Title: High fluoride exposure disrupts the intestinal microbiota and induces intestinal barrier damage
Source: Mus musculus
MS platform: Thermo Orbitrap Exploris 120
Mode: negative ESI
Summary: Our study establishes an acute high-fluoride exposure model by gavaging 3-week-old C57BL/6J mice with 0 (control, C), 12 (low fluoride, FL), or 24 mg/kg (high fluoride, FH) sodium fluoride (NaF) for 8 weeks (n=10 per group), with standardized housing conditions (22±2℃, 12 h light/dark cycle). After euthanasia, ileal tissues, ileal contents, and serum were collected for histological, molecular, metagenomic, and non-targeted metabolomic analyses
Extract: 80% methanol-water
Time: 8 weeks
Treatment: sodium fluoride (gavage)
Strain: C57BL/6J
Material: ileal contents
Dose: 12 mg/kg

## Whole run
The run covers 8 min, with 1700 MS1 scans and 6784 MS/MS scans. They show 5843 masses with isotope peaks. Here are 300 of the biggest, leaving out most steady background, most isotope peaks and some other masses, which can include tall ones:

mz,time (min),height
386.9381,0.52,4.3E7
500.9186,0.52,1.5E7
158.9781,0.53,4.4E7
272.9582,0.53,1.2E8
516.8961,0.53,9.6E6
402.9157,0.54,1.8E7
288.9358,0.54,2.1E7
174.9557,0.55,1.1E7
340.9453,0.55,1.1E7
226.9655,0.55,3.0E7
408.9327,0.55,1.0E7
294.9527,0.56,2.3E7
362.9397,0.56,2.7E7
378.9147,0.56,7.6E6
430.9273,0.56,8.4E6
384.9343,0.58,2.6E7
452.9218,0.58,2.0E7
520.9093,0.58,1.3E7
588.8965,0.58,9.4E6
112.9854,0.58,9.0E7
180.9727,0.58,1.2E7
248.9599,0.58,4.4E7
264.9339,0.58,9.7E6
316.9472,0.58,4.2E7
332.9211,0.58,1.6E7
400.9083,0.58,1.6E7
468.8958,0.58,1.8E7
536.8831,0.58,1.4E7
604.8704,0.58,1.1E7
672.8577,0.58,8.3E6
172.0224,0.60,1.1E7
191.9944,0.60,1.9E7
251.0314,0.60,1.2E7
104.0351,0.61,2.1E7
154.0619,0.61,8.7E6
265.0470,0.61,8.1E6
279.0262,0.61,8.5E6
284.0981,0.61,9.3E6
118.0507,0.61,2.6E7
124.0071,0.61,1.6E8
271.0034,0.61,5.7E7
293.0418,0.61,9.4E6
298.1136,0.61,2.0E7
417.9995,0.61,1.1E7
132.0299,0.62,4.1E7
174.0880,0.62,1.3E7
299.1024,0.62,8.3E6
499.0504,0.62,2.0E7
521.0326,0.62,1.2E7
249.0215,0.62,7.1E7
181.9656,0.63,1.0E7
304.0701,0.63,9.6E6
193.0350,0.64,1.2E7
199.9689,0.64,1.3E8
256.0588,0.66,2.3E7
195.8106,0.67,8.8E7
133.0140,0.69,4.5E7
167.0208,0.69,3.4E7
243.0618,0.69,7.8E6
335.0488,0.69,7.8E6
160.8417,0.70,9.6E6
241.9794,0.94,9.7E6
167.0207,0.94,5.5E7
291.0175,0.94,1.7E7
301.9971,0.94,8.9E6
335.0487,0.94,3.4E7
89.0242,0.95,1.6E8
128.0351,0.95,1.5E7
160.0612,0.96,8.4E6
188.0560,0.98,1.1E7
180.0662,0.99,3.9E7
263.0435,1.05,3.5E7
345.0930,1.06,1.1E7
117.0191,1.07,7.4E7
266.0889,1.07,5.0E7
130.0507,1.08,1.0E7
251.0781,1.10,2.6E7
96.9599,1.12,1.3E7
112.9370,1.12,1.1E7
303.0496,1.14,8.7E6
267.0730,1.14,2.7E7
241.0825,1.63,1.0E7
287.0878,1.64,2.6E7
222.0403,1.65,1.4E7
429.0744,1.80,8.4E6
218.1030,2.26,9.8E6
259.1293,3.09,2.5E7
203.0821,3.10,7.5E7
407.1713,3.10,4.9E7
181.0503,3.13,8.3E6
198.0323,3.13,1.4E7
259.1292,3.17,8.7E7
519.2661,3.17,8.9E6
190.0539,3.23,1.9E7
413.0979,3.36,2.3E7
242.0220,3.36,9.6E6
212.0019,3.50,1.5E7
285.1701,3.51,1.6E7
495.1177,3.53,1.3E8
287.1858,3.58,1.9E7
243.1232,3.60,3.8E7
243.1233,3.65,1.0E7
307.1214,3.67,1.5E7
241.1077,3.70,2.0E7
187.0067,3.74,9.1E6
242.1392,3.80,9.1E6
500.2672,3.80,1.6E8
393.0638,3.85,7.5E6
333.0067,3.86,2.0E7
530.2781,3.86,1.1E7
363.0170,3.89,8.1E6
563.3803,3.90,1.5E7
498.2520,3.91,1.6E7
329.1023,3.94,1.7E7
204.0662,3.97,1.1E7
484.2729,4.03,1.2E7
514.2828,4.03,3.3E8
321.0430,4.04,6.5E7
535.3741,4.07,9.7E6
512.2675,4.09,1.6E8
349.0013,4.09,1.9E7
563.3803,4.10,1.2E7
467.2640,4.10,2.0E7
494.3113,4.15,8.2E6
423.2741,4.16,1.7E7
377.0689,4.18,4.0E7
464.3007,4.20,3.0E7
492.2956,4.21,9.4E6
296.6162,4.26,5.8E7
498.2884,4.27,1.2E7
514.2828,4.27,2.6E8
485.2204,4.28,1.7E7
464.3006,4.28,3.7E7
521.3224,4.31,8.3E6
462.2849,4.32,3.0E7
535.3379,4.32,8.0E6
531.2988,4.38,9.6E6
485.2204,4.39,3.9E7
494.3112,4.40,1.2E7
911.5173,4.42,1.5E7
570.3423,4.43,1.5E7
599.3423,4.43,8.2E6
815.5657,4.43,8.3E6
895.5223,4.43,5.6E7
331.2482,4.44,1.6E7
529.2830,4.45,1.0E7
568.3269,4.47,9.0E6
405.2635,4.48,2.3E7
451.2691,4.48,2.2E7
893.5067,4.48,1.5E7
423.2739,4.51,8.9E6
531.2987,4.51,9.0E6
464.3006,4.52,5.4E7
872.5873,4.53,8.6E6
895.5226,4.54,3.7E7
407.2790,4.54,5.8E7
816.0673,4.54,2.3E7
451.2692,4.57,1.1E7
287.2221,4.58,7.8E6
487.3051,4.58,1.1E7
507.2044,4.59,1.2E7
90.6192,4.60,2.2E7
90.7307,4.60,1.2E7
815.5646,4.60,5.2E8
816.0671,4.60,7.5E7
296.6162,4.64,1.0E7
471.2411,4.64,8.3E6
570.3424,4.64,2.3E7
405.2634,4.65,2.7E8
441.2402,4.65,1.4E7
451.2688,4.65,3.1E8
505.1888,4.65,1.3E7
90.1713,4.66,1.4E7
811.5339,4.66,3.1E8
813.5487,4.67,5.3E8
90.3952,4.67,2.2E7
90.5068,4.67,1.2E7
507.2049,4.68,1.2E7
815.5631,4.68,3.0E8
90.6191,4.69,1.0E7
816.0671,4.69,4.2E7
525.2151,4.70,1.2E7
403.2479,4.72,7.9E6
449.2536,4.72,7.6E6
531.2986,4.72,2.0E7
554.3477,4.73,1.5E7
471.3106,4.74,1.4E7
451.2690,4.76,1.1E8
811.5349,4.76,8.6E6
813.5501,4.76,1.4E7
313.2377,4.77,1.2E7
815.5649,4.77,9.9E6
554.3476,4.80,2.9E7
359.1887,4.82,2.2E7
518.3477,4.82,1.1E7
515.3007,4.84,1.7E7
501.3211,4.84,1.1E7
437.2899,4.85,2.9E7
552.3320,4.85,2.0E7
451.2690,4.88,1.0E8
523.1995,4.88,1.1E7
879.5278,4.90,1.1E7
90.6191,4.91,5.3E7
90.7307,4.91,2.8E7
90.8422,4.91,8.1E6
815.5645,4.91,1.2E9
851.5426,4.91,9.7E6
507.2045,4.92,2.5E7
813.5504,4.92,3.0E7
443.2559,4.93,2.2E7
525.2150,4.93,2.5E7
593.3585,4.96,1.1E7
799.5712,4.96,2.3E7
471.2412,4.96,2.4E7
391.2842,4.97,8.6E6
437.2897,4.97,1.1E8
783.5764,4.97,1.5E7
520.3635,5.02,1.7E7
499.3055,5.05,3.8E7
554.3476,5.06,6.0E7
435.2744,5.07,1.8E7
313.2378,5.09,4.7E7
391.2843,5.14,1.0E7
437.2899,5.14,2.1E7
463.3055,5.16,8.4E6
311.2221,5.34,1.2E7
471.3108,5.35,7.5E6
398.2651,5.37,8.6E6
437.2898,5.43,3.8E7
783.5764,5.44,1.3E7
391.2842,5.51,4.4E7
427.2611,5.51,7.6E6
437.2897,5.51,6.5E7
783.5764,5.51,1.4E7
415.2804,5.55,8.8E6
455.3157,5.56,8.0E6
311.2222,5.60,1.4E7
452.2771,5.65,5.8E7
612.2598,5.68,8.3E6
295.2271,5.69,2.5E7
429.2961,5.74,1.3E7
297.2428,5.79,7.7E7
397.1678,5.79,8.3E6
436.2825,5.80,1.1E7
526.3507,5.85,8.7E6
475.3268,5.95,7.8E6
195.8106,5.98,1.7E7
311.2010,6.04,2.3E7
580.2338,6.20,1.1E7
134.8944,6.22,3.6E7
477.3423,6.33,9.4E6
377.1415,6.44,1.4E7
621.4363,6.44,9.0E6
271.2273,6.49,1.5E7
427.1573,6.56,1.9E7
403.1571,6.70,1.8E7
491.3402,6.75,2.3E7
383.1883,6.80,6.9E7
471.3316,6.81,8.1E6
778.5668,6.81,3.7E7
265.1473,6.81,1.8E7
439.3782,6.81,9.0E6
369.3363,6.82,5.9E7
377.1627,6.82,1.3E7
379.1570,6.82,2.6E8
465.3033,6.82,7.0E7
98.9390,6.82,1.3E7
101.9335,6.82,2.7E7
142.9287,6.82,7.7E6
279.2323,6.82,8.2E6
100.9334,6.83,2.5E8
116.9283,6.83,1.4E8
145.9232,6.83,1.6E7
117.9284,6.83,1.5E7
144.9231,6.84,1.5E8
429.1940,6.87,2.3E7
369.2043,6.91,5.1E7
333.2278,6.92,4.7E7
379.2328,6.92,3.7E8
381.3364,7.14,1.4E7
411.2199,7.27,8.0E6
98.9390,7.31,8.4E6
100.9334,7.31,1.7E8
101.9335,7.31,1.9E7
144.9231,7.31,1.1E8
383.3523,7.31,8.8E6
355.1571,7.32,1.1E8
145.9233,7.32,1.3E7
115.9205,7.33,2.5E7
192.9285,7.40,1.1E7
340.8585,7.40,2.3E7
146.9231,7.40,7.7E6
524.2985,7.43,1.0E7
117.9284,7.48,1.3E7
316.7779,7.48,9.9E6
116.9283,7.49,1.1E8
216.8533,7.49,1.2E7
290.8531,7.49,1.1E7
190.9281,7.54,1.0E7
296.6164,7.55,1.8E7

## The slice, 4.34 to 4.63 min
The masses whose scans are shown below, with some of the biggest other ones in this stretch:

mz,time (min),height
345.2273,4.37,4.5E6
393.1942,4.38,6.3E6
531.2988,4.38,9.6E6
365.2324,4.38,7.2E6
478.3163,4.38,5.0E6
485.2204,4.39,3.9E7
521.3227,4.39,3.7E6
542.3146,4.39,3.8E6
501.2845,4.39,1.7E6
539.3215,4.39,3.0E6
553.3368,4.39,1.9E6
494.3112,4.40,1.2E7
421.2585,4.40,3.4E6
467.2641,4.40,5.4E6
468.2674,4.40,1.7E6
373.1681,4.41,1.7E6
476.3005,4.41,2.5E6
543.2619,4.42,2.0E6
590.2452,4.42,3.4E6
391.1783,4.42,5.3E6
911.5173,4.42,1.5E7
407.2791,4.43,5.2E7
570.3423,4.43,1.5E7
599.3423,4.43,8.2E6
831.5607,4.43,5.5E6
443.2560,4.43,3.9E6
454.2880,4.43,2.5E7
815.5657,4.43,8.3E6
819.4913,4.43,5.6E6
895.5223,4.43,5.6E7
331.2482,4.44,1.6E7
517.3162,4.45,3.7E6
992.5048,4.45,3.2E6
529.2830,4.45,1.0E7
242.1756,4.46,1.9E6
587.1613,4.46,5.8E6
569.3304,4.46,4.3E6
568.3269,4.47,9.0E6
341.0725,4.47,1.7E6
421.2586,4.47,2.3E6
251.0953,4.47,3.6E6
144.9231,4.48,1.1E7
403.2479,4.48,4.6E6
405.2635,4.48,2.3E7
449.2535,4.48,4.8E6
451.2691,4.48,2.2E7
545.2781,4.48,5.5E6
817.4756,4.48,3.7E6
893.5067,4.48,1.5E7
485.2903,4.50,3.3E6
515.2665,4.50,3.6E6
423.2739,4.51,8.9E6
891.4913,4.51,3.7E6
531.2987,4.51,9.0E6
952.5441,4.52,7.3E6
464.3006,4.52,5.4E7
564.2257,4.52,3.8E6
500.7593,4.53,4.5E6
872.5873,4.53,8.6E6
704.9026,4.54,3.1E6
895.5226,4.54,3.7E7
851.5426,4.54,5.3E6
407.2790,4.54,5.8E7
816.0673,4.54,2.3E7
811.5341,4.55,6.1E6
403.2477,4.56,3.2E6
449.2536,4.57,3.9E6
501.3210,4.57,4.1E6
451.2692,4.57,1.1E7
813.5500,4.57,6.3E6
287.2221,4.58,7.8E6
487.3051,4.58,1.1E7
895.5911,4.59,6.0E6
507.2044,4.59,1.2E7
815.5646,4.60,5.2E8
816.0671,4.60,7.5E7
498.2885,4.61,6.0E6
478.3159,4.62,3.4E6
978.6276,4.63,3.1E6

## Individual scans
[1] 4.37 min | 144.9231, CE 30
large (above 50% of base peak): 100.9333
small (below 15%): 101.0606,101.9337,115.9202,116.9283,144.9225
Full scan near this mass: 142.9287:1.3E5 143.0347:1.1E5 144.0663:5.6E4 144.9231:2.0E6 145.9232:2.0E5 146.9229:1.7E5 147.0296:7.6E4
Reads as inorganic or metal-containing ion. (p = 0.80)

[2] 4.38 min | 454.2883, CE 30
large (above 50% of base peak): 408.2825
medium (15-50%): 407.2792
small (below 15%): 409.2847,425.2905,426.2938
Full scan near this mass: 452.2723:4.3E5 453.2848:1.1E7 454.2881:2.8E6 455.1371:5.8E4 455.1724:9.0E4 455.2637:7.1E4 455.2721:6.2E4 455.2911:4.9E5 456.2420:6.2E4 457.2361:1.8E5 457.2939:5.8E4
Composition C25H41O7-; not identified further. What was isolated is the M+1 isotope of that ion.

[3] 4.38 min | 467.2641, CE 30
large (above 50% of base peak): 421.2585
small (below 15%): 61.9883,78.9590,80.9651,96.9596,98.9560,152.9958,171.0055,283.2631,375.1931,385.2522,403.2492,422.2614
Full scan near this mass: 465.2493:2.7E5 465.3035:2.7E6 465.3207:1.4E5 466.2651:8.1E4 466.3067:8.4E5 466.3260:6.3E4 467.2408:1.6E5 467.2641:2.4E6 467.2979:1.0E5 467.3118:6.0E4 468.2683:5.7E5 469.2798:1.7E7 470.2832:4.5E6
Composition C25H39O8-; not identified further. Another ion of the same compound would help confirm this. (p = 0.93).
Annotated peaks: m/z 403.2492 C24H35O5- (CH2O2 + H2O lost); m/z 421.2585 C24H37O6- (CH2O2 lost)

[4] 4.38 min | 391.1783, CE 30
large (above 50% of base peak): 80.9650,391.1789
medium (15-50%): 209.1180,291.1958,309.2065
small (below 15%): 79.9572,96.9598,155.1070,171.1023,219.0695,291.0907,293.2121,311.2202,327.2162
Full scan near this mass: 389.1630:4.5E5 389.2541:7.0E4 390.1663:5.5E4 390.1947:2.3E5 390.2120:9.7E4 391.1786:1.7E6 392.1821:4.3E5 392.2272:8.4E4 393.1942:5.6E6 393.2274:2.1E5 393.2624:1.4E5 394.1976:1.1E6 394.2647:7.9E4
Likely formula C18H32O7S ([M-H]-, ion C18H31O7S-). (p = 0.93).
Annotated peaks: m/z 80.9650 HO3S-; m/z 96.9598 HO4S-; m/z 155.1070 C9H15O2-; m/z 171.1023 C9H15O3-; m/z 209.1180 C12H17O3-; m/z 219.0695 C9H15O4S-; m/z 291.0907 C12H19O6S-; m/z 291.1958 C18H27O3-; m/z 293.2121 C18H29O3- (H2O4S lost); m/z 309.2065 C18H29O4- (H2O3S lost); m/z 327.2162 C18H31O5- (O2S lost); m/z 391.1789 C18H31O7S- precursor

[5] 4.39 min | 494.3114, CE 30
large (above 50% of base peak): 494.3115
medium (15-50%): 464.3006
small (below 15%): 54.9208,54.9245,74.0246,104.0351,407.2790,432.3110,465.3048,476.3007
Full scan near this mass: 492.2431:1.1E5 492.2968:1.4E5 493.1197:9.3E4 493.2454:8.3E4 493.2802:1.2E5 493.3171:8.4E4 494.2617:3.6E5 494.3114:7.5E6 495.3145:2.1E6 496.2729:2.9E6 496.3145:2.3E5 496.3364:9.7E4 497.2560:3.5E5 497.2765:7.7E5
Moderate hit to Ser-CA, C(O)C(NC(=O)CCC(C)C1CCC2C3C(O)CC4CC(O)CCC4(C)C3CC(O)C12C)C(=O)O; C27H45NO7 as [M-H]-. The formula is firmer than the structure.
Annotated peaks: m/z 74.0246 C2H4NO2-; m/z 104.0351 C3H6NO3-; m/z 407.2790 C24H39O5- (C3H5NO2 lost); m/z 432.3110 C26H42NO4- (CH2O3 lost); m/z 464.3006 C26H42NO6- (CH2O lost); m/z 476.3007 C27H42NO6- (H2O lost); m/z 494.3115 C27H44NO7- precursor

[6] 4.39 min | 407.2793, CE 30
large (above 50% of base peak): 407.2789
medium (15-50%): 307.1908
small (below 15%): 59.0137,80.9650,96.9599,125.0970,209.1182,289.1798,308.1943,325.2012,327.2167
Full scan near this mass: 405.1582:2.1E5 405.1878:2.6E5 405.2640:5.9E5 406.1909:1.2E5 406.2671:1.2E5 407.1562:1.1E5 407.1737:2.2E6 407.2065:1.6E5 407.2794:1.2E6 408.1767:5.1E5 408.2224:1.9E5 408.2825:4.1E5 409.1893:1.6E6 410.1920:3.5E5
Tentative composition C24H39O5-. May be an in-source fragment. (p = 0.66) The spectrum may be mixed.
Annotated peaks: m/z 59.0137 C2H3O2-; m/z 125.0970 C8H13O-; m/z 209.1182 C12H17O3-; m/z 307.1908 C18H27O4-; m/z 325.2012 C18H29O5- (C6H10 lost); m/z 327.2167 C18H31O5- (C6H8 lost); m/z 407.2789 C24H39O5- precursor

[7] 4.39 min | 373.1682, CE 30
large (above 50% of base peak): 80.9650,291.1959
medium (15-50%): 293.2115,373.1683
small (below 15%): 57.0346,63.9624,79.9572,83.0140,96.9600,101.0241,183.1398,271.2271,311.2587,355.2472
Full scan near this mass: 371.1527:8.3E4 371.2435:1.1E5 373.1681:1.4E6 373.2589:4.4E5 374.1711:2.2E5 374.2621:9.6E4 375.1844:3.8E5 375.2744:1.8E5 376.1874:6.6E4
Elutes with scan 4, and the two masses fit one molecule, C18H32O7S, as [M-H]- there and [M-H-H2O]- here. The ion is then C18H29O6S-.
Annotated peaks: m/z 80.9650 HO3S-; m/z 83.0140 C4H3O2-; m/z 101.0241 C4H5O3-; m/z 291.1959 C18H27O3- (H2O3S lost); m/z 293.2115 C18H29O3- (SO3 lost); m/z 373.1683 C18H29O6S- precursor

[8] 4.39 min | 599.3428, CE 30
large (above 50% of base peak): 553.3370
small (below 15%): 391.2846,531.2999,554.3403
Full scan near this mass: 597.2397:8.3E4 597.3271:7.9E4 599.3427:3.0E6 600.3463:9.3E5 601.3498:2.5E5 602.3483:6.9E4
Composition C31H51O11-; not identified further. (p = 1.00).
Annotated peaks: m/z 391.2846 C24H39O4-; m/z 553.3370 C30H49O9- (CH2O2 lost)

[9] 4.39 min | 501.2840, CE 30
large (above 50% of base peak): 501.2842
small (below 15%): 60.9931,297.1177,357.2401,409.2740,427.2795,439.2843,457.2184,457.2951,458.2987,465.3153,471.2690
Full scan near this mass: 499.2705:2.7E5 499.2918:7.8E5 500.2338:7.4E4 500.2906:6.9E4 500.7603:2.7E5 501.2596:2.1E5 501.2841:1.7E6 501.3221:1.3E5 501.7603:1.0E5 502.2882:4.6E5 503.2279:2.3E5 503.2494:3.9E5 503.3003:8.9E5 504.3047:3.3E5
Likely formula C29H42O7 ([M-H]-, ion C29H41O7-). (p = 0.94).
Annotated peaks: m/z 60.9931 CHO3-; m/z 409.2740 C27H37O3- (C2H4O4 lost); m/z 439.2843 C28H39O4- (CH2O3 lost); m/z 457.2951 C28H41O5- (CO2 lost); m/z 501.2842 C29H41O7- precursor

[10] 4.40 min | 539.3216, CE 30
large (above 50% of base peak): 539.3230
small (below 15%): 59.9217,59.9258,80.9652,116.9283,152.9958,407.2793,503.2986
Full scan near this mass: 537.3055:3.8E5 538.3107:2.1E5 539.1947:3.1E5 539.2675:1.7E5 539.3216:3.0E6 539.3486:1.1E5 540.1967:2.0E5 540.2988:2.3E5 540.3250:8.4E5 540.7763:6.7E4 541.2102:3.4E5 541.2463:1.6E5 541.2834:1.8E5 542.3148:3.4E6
Composition C29H47O9-; not identified further. Another ion of the same compound would help confirm this.

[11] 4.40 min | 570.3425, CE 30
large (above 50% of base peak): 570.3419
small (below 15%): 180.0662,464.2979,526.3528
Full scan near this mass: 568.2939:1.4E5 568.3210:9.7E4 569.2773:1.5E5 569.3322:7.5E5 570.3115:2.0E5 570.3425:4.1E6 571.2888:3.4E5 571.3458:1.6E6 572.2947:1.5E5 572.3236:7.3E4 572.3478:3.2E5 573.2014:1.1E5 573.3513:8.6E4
Likely Tyr-CA, CC(CCC(=O)NC(Cc1ccc(O)cc1)C(=O)O)C1CCC2C3C(O)CC4CC(O)CCC4(C)C3CC(O)C12C or a close isomer (C33H49NO7, [M-H]-). (p = 0.88). Likely class: Steroids and steroid derivatives.
Annotated peaks: m/z 180.0662 C9H10NO3-; m/z 526.3528 C32H48NO5- (CO2 lost); m/z 570.3419 C33H48NO7- precursor
Structure candidates for C33H49NO7 [M-H]-, most likely first: Tyr-CA, CC(CCC(=O)NC(Cc1ccc(O)cc1)C(=O)O)C1CCC2C3C(O)CC4CC(O)CCC4(C)C3CC(O)C12C: 10%; Tyr-aMCA, CC(CCC(=O)NC(Cc1ccc(O)cc1)C(=O)O)C1CCC2C3C(O)C(O)C4CC(O)CCC4(C)C3CCC12C (in silico): 5%; CC(CCC(=O)NC(Cc1ccc(O)cc1)C(=O)O)C1C(O)CC2C3C(O)CC4CC(O)CCC4(C)C3CCC21C (in silico): 3%; something else: 82%

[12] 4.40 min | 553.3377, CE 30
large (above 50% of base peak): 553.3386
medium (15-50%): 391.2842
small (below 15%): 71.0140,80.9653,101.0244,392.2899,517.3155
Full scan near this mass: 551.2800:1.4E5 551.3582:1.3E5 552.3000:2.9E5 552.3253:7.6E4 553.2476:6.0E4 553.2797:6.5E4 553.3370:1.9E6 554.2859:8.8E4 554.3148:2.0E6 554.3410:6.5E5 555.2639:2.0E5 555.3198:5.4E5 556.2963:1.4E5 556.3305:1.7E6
Likely formula C30H50O9 ([M-H]-, ion C30H49O9-). (p = 0.98).
Annotated peaks: m/z 101.0244 C4H5O3-; m/z 391.2842 C24H39O4-; m/z 517.3155 C30H45O7- (2 H2O lost); m/z 553.3386 C30H49O9- precursor
Structure candidates for C30H50O9 [M-H]-, most likely first: CC(CCC(=O)O)C1CCC2C3CC(OC4OC(CO)C(O)C(O)C4O)C4CC(O)CCC4(C)C3CCC12C: 19%; CC(CCC(=O)O)C1CCC2C3CCC4CC(OC5OC(CO)C(O)C(O)C5O)CCC4(C)C3CC(O)C12C: 12%; chenodeoxycholic acid-3-O-glucoside, CC(CCC(=O)O)C1CCC2C3C(O)CC4CC(OC5OC(CO)C(O)C(O)C5O)CCC4(C)C3CCC12C: 4%; something else: 65%

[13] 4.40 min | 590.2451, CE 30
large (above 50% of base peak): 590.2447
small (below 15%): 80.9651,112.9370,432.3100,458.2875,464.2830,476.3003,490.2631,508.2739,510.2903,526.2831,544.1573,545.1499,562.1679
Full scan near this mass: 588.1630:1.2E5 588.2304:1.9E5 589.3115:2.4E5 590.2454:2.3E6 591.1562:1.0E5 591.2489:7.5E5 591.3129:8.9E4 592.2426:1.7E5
Likely formula C27H45NO9S2 ([M-H]-, ion C27H44NO9S2-). (p = 0.92). Likely class: Steroids and steroid derivatives.
Annotated peaks: m/z 80.9651 HO3S-; m/z 112.9370 HO3S2-; m/z 432.3100 C26H42NO4-; m/z 464.2830 C26H42NO4S-; m/z 476.3003 C27H42NO6-; m/z 490.2631 C27H40NO5S-; m/z 508.2739 C27H42NO6S- (H2O3S lost); m/z 526.2831 C27H44NO7S- (O2S lost); m/z 590.2447 C27H44NO9S2- precursor
Structure candidates for C27H45NO9S2 [M-H]-, most likely first: CC(CCC(=O)O)C1CCC2C3C(O)CC4CC(NC(CSS(=O)(=O)O)C(=O)O)CCC4(C)C3CC(O)C12C (in silico): 9%; CC(CCC(=O)NC(CSS(=O)(=O)O)C(=O)O)C1CCC2C3C(O)CC4CC(O)CCC4(C)C3CC(O)C12C (in silico): 4%; something else: 87%

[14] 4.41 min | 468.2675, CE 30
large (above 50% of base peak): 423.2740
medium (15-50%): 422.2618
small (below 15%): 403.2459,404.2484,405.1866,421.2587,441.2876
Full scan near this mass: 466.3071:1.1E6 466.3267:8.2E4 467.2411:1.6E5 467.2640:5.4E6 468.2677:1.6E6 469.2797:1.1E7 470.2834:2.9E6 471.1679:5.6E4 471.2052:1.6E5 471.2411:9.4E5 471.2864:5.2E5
Composition C25H39O8-; not identified further. (p = 0.95) Likely class: Steroids and steroid derivatives. What was isolated is the M+1 isotope of that ion.

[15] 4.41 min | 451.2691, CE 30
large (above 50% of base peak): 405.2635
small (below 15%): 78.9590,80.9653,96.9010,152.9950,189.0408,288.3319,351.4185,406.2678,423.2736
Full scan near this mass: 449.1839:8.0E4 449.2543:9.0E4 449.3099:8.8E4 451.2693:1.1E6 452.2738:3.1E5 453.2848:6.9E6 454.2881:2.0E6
Composition C25H39O7-; not identified further. (p = 1.00). Likely class: Steroids and steroid derivatives.
Annotated peaks: m/z 405.2635 C24H37O5- (CH2O2 lost)

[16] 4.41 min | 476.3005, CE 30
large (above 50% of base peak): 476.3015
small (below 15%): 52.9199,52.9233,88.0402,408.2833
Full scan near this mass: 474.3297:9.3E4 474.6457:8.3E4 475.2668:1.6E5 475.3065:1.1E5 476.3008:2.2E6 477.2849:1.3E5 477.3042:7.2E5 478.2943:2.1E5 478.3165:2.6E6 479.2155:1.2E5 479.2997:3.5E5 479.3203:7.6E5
Likely formula C27H43NO6 ([M-H]-, ion C27H42NO6-). (p = 0.82). Likely class: Steroids and steroid derivatives.
Annotated peaks: m/z 88.0402 C3H6NO2-; m/z 476.3015 C27H42NO6- precursor
Structure candidates for C27H43NO6 [M-H]-, most likely first: CC(NC(=O)CCC(C)C1CCC2C3C(O)CC4CC(O)CCC4(C)C3CC(=O)C12C)C(=O)O (in silico): 9%; CC(CCC(=O)N(C)CC(=O)O)C1CCC2C3C(O)CC4CC(=O)CCC4(C)C3CC(O)C12C (in silico): 3%; CC(NC(=O)CCC(C)C1CCC2C3C(=O)C(O)C4CC(O)CCC4(C)C3CCC12C)C(=O)O (in silico): 3%; something else: 85%

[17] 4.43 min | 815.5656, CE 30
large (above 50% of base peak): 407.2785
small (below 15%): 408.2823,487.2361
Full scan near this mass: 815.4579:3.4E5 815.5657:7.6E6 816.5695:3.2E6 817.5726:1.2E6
Appears at about the same time as scan 6, and the two masses fit one molecule, C24H40O5, as [M-H]- there and [2M-H]- here. So this ion is probably C48H79O10-.
Annotated peaks: m/z 407.2785 C24H39O5-

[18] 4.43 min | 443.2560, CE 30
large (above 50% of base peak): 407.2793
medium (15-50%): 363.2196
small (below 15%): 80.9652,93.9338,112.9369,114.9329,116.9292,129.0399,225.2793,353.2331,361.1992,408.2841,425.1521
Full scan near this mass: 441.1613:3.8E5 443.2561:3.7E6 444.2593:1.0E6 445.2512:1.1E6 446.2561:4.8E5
Comes out with scan 6, and together they fit one molecule, C24H40O5, as [M-H]- there and [M+Cl]- here. [M+Cl]- of C24H40O5; best candidate, uncertain: cholic acid, CC(CCC(=O)O)C1CCC2C3C(O)CC4CC(O)CCC4(C)C3CC(O)C12C. (p = 0.61).
Annotated peaks: m/z 407.2793 C24H39O5- (HCl lost)
Structure candidates for C24H40O5 [M+Cl]-, most likely first: cholic acid, CC(CCC(=O)O)C1CCC2C3C(O)CC4CC(O)CCC4(C)C3CC(O)C12C: 61%; 3alpha,11beta,12beta-Trihydroxy-5beta-cholan-24-oic Acid, CC(CCC(=O)O)C1CCC2C3CCC4CC(O)CCC4(C)C3C(O)C(O)C12C: 7%; Muricholic acid, CC(CCC(=O)O)C1CCC2C3C(O)C(O)C4CC(O)CCC4(C)C3CCC12C: 7%; 1,3,12-Trihydroxycholan-24-oic acid, CC(CCC(=O)O)C1CCC2C3CCC4CC(O)CC(O)C4(C)C3CC(O)C12C: 5%; CC(CCC(=O)O)C1CCC2C3C(O)CC4CC(O)CCC4(C)C3C(O)CC12C: 4%; something else: 16%

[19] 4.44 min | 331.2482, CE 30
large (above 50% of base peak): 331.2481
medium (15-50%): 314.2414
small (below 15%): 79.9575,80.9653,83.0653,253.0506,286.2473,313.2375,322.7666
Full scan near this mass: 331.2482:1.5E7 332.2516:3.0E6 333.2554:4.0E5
Tentative composition C18H35O5-.

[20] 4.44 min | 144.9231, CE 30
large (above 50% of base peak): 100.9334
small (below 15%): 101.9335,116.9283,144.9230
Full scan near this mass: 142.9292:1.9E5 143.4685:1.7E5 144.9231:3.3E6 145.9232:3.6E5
Reads as inorganic or metal-containing ion. A better scan would help confirm this. (p = 0.78)

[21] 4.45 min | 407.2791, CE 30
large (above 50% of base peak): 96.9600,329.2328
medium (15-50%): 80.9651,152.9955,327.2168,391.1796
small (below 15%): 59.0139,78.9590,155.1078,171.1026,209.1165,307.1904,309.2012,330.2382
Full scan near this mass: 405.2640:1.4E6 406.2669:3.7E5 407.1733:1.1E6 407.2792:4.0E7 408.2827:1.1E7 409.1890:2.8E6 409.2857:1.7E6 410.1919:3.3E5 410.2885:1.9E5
Comes out with scan 18, and together they fit one molecule, C24H40O5, as [M+Cl]- there and [M-H]- here. So this ion is probably C24H39O5-.

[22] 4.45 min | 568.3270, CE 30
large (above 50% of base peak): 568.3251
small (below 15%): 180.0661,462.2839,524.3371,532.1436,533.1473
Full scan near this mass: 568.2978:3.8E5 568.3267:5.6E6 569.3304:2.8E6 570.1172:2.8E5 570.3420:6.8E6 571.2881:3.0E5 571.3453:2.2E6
Likely formula C33H47NO7 ([M-H]-, ion C33H46NO7-). (p = 0.99). Likely class: Steroids and steroid derivatives.
Annotated peaks: m/z 180.0661 C9H10NO3-; m/z 462.2839 C26H40NO6-; m/z 524.3371 C32H46NO5- (CO2 lost); m/z 568.3251 C33H46NO7- precursor
Structure candidates for C33H47NO7 [M-H]-, most likely first: CC(CCC(=O)NC(Cc1ccc(O)cc1)C(=O)O)C1CCC2C3C(O)CC4CC(O)CCC4(C)C3CC(=O)C12C (in silico): 10%; CC(CCC(=O)NC(Cc1ccc(O)cc1)C(=O)O)C1CCC2C3C(=O)C(O)C4CC(O)CCC4(C)C3CCC12C (in silico): 5%; something else: 85%

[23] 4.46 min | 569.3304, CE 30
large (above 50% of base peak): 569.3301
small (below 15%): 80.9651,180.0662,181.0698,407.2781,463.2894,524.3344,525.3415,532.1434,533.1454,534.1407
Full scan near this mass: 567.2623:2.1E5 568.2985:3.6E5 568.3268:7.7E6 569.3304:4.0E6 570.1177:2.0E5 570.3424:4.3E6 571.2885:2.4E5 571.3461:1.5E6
Composition C33H46NO7-; not identified further. What was isolated is the M+1 isotope of that ion.

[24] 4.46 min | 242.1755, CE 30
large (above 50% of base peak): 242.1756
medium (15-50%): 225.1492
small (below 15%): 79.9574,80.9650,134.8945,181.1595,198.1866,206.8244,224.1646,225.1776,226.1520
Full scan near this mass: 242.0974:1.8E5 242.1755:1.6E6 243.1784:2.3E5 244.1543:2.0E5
Likely formula C13H25NO3 ([M-H]-, ion C13H24NO3-). (p = 0.98). Likely class: Fatty Acyls.
Annotated peaks: m/z 181.1595 C12H21O- (CH3NO2 lost); m/z 198.1866 C12H24NO- (CO2 lost); m/z 224.1646 C13H22NO2- (H2O lost); m/z 225.1492 C13H21O3- (NH3 lost); m/z 242.1756 C13H24NO3- precursor
Structure candidates for C13H25NO3 [M-H]-, most likely first: 13-amino-13-oxotridecanoic acid, NC(=O)CCCCCCCCCCCC(=O)O (in silico): 17%; something else: 83%

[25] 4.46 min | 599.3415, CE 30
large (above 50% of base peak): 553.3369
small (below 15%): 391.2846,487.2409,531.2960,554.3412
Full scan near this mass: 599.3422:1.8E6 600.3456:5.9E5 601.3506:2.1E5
Composition C31H51O11-; not identified further. (p = 1.00).
Annotated peaks: m/z 391.2846 C24H39O4-; m/z 553.3369 C30H49O9- (CH2O2 lost)

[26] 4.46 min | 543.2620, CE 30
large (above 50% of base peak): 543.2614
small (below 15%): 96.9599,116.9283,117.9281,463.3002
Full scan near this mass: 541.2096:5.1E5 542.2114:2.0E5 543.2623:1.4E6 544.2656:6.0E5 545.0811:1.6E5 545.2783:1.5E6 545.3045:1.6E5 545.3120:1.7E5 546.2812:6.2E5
Tentative composition C27H43O9S-. (p = 0.77). Likely class: Steroids and steroid derivatives.
Annotated peaks: m/z 96.9599 HO4S-; m/z 543.2614 C27H43O9S- precursor

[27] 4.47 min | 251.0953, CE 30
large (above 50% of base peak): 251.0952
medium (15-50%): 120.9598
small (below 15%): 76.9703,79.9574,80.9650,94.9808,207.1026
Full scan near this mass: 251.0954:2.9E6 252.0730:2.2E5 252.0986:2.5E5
Likely formula C10H20O5S ([M-H]-, ion C10H19O5S-). (p = 1.00).
Annotated peaks: m/z 120.9598 C2HO4S-; m/z 251.0952 C10H19O5S- precursor
Structure candidates for C10H20O5S [M-H]-, most likely first: 2-octoxy-2-oxoethanesulfonic acid, CCCCCCCCOC(=O)CS(=O)(=O)O: 47%; 2-(6-methylheptoxy)-2-oxoethanesulfonic acid, CC(C)CCCCCOC(=O)CS(=O)(=O)O: 6%; CCCCC(CC)COC(=O)CS(=O)(=O)O (in silico): 5%; something else: 42%

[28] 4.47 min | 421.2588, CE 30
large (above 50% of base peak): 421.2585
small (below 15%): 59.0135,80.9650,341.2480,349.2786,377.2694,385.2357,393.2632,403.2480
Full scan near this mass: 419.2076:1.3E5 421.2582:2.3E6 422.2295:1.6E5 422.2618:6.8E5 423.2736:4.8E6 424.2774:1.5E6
Composition C24H37O6-; not identified further. (p = 0.99).
Annotated peaks: m/z 59.0135 C2H3O2-; m/z 341.2480 C23H33O2- (CH4O4 lost); m/z 377.2694 C23H37O4- (CO2 lost); m/z 393.2632 C23H37O5- (CO lost); m/z 403.2480 C24H35O5- (H2O lost); m/z 421.2585 C24H37O6- precursor

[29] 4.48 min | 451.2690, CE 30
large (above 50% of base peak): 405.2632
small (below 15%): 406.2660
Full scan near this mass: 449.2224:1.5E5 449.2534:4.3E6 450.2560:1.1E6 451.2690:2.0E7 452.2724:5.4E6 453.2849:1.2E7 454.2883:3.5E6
Composition C25H39O7-; not identified further. (p = 1.00). Likely class: Steroids and steroid derivatives.
Annotated peaks: m/z 405.2632 C24H37O5- (CH2O2 lost)

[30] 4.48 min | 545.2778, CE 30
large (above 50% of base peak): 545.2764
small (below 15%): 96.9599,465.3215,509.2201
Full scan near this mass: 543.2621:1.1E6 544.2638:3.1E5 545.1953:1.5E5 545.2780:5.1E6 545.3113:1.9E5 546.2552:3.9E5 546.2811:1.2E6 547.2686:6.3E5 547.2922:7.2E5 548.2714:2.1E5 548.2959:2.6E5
Tentative composition C27H45O9S-. (p = 0.81). Likely class: Steroids and steroid derivatives.
Annotated peaks: m/z 96.9599 HO4S-; m/z 465.3215 C27H45O6- (SO3 lost); m/z 545.2764 C27H45O9S- precursor
Structure candidates for C27H46O9S [M-H]-, most likely first: COC1OC(OC)C(O)(CCC2C(=COS(=O)(=O)O)CCC3C2(C)CCC2C(C)(C)CCCC23C)C1O: 13%; something else: 87%

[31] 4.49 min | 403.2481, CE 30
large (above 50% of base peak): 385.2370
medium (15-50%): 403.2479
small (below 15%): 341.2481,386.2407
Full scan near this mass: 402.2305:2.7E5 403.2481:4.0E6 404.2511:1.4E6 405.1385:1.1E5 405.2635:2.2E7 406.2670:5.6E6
Likely formula C24H36O5 ([M-H]-, ion C24H35O5-). (p = 0.96).
Annotated peaks: m/z 385.2370 C24H33O4- (H2O lost); m/z 403.2479 C24H35O5- precursor

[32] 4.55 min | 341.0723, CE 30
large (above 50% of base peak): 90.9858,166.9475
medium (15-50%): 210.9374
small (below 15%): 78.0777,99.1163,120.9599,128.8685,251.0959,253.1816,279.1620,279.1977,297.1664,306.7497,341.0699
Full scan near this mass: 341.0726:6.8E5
Reads as inorganic or metal-containing ion. (p = 0.80)

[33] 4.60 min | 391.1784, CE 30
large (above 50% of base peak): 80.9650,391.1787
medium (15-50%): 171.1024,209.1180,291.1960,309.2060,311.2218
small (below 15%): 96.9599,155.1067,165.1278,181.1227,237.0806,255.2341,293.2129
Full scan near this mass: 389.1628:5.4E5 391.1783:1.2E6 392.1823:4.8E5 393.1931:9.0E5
Likely formula C18H32O7S ([M-H]-, ion C18H31O7S-). (p = 0.91).
Annotated peaks: m/z 80.9650 HO3S-; m/z 96.9599 HO4S-; m/z 155.1067 C9H15O2-; m/z 165.1278 C11H17O-; m/z 171.1024 C9H15O3-; m/z 181.1227 C11H17O2-; m/z 209.1180 C12H17O3-; m/z 237.0806 C9H17O5S-; m/z 291.1960 C18H27O3-; m/z 309.2060 C18H29O4- (H2O3S lost); m/z 311.2218 C18H31O4- (SO3 lost); m/z 391.1787 C18H31O7S- precursor

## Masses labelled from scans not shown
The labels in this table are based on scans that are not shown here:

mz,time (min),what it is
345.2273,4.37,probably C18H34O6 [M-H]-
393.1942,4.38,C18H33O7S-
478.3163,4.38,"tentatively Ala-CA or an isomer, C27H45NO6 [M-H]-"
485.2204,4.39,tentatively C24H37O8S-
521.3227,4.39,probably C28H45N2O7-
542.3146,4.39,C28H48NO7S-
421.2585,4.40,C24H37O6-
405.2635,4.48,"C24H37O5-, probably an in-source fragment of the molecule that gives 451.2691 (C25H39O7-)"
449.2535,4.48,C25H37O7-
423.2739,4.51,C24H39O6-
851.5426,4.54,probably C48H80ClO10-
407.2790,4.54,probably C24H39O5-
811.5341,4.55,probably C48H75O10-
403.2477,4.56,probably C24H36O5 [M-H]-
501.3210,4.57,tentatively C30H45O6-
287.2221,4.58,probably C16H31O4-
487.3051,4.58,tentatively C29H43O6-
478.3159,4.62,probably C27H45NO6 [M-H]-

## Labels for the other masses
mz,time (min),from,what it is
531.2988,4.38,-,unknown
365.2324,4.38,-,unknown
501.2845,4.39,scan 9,probably C29H42O7 [M-H]-
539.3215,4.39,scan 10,probably C29H47O9-
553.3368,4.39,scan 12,probably C30H50O9 [M-H]-
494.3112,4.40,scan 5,"tentatively Ser-CA or an isomer, C27H45NO7 [M-H]-"
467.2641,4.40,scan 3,probably C25H39O8-
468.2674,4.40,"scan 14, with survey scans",probably an isotope peak of 467.2641
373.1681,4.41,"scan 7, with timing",probably [M-H-H2O]- of the molecule that gives 391.1783 (C18H32O7S)
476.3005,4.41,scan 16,probably C27H43NO6 [M-H]-
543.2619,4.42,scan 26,tentatively C27H43O9S-
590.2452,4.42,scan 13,probably C27H45NO9S2 [M-H]-
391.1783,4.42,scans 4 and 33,probably C18H32O7S [M-H]-
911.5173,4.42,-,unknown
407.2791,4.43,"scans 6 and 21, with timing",probably [M-H]- of the molecule that gives 443.2560 (tentatively cholic acid)
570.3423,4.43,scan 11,"likely Tyr-CA or an isomer, C33H49NO7 [M-H]-"
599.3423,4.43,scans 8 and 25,C31H51O11-
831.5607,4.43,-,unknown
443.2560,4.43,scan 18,"tentatively cholic acid, C24H40O5 [M+Cl]-"
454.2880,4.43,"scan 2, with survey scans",probably an isotope peak of 453.2845
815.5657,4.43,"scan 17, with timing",probably [2M-H]- of the molecule that gives 443.2560 (tentatively cholic acid)
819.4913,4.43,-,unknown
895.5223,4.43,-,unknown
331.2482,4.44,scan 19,tentatively C18H35O5-
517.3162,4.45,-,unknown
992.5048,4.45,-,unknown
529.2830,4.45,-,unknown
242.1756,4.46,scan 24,probably C13H25NO3 [M-H]-
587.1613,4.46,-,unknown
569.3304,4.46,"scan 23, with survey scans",probably an isotope peak of 568.3269
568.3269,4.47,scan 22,probably C33H47NO7 [M-H]-
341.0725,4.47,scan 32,probably an inorganic or metal-containing ion
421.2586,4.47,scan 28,C24H37O6-
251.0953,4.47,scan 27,probably C10H20O5S [M-H]-
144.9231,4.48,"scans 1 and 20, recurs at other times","probably an inorganic or metal-containing ion (perhaps background, or a peak's tail)"
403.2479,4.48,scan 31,probably C24H36O5 [M-H]-
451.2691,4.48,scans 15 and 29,C25H39O7-
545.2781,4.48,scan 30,tentatively C27H45O9S-
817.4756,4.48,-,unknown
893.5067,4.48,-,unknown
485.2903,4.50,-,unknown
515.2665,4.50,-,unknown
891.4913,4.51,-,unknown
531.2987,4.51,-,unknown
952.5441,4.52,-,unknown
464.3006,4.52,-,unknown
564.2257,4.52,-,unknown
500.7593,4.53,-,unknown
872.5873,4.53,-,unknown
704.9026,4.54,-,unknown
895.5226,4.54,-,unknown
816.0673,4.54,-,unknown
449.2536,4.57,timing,probably [M+HCOO]- of the molecule that gives 403.2477 (C24H36O5)
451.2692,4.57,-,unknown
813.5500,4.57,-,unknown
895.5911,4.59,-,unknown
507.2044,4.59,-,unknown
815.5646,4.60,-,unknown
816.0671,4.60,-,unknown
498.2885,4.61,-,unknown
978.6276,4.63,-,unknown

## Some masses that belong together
- At 4.42 min, 2 masses probably come from one molecule, C18H32O7S: 391.1783 [M-H]- and 373.1681 [M-H-H2O]-.
- At 4.43 min, 3 masses probably come from one molecule, tentatively cholic acid (C24H40O5): 443.2560 [M+Cl]-, 407.2791 [M-H]- and 815.5657 [2M-H]-.
- At 4.56 min, 2 masses probably come from one molecule, C24H36O5: 403.2477 [M-H]- and 449.2536 [M+HCOO]-.